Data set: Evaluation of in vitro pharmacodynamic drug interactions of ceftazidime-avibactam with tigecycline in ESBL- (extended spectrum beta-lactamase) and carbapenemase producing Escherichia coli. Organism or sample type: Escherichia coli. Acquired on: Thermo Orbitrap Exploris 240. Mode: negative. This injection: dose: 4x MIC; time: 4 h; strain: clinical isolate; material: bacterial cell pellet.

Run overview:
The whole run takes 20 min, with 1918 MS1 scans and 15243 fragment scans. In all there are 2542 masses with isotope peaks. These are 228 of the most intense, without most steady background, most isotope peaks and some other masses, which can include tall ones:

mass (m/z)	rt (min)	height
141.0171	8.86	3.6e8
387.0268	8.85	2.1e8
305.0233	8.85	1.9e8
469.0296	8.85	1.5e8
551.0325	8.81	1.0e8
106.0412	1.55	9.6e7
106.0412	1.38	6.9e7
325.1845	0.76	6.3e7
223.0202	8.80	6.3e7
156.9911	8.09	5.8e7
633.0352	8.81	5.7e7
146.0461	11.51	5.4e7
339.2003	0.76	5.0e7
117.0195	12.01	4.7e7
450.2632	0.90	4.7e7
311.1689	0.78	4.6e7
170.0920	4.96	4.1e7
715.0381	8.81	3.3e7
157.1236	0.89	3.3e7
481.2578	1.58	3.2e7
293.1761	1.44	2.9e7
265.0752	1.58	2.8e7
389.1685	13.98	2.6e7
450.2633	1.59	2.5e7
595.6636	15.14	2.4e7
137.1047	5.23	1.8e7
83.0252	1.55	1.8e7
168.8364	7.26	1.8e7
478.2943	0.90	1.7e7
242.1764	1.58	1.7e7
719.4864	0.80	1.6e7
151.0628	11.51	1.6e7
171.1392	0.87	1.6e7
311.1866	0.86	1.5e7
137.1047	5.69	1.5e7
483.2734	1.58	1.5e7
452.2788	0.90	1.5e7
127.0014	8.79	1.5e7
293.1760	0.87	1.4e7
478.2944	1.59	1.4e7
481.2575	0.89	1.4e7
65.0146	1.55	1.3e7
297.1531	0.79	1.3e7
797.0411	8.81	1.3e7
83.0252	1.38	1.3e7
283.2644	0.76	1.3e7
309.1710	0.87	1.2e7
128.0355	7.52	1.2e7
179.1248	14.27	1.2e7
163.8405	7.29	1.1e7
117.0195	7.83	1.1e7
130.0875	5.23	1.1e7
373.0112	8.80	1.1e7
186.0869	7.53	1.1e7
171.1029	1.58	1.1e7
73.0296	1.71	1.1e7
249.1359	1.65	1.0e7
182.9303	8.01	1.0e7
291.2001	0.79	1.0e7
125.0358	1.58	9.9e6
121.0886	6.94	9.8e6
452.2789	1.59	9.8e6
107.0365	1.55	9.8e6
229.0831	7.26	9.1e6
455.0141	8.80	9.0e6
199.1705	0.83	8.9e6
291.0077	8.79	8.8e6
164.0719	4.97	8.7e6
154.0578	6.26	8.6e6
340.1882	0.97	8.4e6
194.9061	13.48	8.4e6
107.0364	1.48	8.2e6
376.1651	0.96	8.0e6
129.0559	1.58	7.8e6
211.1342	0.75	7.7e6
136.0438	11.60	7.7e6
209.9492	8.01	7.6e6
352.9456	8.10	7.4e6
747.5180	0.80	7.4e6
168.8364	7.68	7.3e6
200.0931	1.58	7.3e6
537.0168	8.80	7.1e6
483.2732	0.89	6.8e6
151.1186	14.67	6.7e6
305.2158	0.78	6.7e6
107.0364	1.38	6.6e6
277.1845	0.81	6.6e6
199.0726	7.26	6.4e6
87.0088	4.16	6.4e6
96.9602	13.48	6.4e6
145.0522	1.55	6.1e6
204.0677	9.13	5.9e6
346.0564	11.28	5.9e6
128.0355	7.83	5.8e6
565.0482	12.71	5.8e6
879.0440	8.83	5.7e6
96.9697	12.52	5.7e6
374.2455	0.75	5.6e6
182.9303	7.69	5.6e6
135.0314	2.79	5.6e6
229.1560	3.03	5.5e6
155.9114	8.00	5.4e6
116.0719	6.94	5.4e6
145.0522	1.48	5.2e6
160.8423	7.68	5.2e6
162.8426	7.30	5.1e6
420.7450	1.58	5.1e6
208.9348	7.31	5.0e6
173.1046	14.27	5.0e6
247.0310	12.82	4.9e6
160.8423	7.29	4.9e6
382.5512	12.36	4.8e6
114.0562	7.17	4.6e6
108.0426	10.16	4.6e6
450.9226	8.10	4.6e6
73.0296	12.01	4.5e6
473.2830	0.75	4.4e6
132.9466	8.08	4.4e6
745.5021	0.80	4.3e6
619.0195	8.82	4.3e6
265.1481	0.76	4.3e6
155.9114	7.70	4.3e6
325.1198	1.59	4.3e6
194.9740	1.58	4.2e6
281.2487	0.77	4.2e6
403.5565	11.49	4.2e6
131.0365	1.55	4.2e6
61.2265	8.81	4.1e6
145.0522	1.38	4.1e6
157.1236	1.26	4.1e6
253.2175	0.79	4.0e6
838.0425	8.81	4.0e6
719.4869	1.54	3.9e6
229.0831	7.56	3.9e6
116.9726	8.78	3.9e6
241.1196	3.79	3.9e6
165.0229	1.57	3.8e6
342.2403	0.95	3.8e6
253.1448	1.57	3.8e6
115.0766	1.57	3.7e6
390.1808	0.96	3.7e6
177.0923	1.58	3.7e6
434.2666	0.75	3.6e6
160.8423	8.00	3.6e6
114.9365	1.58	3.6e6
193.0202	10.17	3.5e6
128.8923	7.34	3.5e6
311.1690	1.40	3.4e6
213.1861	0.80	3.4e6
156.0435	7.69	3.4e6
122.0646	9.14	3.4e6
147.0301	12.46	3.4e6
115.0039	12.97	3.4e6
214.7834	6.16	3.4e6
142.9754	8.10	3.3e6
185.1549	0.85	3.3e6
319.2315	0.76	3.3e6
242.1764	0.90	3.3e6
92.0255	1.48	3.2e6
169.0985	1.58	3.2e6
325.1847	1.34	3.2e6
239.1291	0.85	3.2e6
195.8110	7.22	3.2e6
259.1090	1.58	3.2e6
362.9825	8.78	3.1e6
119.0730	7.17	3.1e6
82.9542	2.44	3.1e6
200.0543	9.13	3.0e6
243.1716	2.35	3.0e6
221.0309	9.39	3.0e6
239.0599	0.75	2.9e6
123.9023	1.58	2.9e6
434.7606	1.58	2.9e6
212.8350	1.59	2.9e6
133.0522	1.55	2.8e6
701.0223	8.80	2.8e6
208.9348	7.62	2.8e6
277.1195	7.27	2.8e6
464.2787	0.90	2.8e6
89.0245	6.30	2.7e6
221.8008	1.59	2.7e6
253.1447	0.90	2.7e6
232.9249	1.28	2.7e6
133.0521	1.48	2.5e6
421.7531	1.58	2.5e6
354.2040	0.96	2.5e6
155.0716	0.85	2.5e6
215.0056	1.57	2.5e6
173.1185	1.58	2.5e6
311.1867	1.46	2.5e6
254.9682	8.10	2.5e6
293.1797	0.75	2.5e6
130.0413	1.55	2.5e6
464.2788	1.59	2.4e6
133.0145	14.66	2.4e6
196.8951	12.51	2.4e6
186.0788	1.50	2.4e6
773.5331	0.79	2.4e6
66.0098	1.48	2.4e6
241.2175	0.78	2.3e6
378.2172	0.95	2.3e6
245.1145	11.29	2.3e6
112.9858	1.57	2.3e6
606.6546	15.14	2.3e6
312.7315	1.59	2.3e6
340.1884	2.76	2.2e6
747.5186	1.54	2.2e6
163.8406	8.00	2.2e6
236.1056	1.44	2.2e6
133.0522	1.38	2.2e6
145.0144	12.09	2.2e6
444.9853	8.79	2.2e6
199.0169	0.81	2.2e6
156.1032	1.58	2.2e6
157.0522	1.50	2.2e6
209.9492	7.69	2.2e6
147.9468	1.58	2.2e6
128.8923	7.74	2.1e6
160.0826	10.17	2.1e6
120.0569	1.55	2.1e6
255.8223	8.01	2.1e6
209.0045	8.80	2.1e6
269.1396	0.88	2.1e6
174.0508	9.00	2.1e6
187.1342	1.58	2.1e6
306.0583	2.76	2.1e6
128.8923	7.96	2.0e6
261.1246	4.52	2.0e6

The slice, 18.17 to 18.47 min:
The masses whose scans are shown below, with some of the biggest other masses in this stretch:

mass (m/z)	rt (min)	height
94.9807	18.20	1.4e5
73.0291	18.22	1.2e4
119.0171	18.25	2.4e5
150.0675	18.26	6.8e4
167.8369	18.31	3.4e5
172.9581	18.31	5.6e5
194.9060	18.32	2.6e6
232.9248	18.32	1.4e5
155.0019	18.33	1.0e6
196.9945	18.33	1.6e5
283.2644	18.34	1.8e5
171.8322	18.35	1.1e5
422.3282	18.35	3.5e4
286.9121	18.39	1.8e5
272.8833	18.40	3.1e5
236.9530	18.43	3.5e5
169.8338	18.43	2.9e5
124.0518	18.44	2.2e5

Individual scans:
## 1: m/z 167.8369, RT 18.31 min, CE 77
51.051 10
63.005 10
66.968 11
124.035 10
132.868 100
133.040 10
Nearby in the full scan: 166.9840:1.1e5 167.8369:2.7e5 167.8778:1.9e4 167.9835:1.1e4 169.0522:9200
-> Reads as inorganic or metal-containing ion. A better scan would help confirm this.

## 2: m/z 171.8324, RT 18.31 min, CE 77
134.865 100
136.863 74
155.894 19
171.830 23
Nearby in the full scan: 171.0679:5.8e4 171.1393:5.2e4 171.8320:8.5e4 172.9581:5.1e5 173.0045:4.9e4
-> Reads as inorganic or metal-containing ion. A better scan would help confirm this.

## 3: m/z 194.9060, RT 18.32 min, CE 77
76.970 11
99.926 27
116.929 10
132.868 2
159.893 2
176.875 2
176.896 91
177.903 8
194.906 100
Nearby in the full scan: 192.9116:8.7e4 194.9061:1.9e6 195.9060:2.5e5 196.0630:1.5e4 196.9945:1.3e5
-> Reads as inorganic or metal-containing ion.

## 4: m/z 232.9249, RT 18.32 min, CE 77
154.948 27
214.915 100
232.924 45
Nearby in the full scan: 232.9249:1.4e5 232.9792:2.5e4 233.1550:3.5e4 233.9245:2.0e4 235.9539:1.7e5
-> Reads as inorganic or metal-containing ion. A better scan would help confirm this.

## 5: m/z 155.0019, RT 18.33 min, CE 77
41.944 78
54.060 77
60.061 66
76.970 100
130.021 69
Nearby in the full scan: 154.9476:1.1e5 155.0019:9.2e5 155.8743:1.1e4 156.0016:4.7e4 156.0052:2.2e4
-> Ion formula C3H7O5S-; adduct and structure open. A better scan would help confirm this.

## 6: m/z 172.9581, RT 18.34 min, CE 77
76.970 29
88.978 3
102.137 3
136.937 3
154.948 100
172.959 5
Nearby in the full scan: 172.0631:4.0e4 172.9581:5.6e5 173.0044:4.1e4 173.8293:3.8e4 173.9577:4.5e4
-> Best ion formula, uncertain: C2H5O5S2-. A better scan would help confirm this.
Peaks: 172.959: C2H5O5S2- precursor; 154.948: C2H3O4S2- loss of H2O; 76.970: CHO2S- loss of CH4O3S

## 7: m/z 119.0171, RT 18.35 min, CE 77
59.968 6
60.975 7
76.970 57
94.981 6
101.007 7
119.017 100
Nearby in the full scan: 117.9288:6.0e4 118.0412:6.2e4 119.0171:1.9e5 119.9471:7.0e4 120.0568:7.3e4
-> Best ion formula, uncertain: C4H7O2S-.
Peaks: 119.017: C4H7O2S- precursor; 101.007: C4H5OS- loss of H2O; 76.970: CHO2S- loss of C3H6; 60.975: CHOS- loss of C3H6O

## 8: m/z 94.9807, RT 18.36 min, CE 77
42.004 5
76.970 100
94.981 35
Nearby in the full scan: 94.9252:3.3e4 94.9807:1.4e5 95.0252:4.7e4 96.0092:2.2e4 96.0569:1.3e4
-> Likely formula CH4O3S ([M-H]-, ion CH3O3S-). A better scan would help confirm this.
Peaks: 94.981: CH3O3S- precursor; 76.970: CHO2S- loss of H2O
Structure candidates for CH4O3S [M-H]-, most likely first: Methanesulfonic acid, CS(=O)(=O)O 0.29; C=S(=O)(O)O 0.05; hydroxymethanesulfinic acid, O=S(O)CO 0.03; none of these 0.63

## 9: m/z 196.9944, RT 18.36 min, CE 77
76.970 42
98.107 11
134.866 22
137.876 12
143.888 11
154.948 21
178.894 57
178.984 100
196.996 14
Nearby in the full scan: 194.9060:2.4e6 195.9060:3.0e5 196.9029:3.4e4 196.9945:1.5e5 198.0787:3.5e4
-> Reads as inorganic or metal-containing ion.

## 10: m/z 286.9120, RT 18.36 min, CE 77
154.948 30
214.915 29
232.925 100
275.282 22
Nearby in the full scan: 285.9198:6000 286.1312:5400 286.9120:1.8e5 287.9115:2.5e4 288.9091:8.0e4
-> Reads as inorganic or metal-containing ion.

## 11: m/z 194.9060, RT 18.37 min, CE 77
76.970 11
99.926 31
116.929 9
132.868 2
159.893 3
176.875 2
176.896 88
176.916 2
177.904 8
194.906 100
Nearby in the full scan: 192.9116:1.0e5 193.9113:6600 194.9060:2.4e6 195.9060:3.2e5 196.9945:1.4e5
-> Reads as inorganic or metal-containing ion.

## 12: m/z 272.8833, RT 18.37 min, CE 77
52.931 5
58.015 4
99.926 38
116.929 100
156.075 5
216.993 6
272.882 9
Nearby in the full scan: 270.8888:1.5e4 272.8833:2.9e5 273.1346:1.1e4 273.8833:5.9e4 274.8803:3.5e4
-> Reads as inorganic or metal-containing ion.

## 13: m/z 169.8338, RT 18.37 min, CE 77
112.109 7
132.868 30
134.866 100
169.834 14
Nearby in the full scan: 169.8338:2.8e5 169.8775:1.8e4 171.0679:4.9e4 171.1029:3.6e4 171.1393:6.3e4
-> Reads as inorganic or metal-containing ion. A better scan would help confirm this.

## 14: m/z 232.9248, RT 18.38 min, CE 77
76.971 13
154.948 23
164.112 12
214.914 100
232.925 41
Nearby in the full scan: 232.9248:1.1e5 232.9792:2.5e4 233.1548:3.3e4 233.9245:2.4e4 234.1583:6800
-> Reads as inorganic or metal-containing ion.

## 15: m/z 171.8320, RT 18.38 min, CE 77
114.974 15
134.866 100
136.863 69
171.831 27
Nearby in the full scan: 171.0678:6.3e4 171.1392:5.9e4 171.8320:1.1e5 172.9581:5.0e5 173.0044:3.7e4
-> Reads as inorganic or metal-containing ion. A better scan would help confirm this.

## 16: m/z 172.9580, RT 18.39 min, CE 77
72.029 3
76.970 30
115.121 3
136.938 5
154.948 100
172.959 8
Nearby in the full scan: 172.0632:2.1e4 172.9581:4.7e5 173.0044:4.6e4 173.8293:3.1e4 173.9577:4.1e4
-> Best ion formula, uncertain: C2H5O5S2-. A better scan would help confirm this.
Peaks: 172.959: C2H5O5S2- precursor; 154.948: C2H3O4S2- loss of H2O; 136.938: C2HO3S2- loss of 2 H2O; 76.970: CHO2S- loss of CH4O3S

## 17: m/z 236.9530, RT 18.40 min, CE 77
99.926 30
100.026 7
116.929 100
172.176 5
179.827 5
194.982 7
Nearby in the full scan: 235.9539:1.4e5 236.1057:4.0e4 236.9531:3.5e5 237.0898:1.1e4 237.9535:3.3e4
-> Reads as inorganic or metal-containing ion. A better scan would help confirm this.

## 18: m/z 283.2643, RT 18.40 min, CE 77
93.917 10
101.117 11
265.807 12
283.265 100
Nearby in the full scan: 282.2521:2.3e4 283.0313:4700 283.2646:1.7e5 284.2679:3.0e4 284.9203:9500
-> Best ion formula, uncertain: C18H35O2-.

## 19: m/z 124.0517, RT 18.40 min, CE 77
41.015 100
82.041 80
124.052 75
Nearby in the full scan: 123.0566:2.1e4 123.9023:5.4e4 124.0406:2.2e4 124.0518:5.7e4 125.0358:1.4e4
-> Likely formula C5H7N3O ([M-H]-, ion C5H6N3O-). A better scan would help confirm this. The spectrum may be mixed.
Peaks: 124.052: C5H6N3O- precursor; 82.041: C3H4N3- loss of C2H2O

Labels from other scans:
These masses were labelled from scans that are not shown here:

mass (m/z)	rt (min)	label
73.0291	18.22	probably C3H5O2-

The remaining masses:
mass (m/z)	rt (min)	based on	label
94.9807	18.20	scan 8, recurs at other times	probably CH4O3S [M-H]- (perhaps background, or a peak's tail)
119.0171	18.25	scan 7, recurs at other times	tentatively C4H7O2S- (perhaps background, or a peak's tail)
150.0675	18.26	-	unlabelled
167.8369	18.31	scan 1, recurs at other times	probably an inorganic or metal-containing ion (perhaps background, or a peak's tail)
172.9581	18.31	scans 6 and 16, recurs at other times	tentatively C2H5O5S2- (perhaps background, or a peak's tail)
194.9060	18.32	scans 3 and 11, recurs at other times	probably an inorganic or metal-containing ion (perhaps background, or a peak's tail)
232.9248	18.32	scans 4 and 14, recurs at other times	probably an inorganic or metal-containing ion (perhaps background, or a peak's tail)
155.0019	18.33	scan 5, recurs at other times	probably C3H7O5S- (perhaps background, or a peak's tail)
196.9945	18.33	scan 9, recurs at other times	probably an inorganic or metal-containing ion (perhaps background, or a peak's tail)
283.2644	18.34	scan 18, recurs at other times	tentatively C18H35O2- (perhaps background, or a peak's tail)
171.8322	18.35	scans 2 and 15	probably an inorganic or metal-containing ion
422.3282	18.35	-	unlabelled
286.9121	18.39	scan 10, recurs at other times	probably an inorganic or metal-containing ion (perhaps background, or a peak's tail)
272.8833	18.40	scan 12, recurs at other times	probably an inorganic or metal-containing ion (perhaps background, or a peak's tail)
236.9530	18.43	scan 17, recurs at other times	probably an inorganic or metal-containing ion (perhaps background, or a peak's tail)
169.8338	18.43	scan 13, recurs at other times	probably an inorganic or metal-containing ion (perhaps background, or a peak's tail)
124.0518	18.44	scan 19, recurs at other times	probably C5H7N3O [M-H]- (the spectrum may be mixed) (perhaps background, or a peak's tail)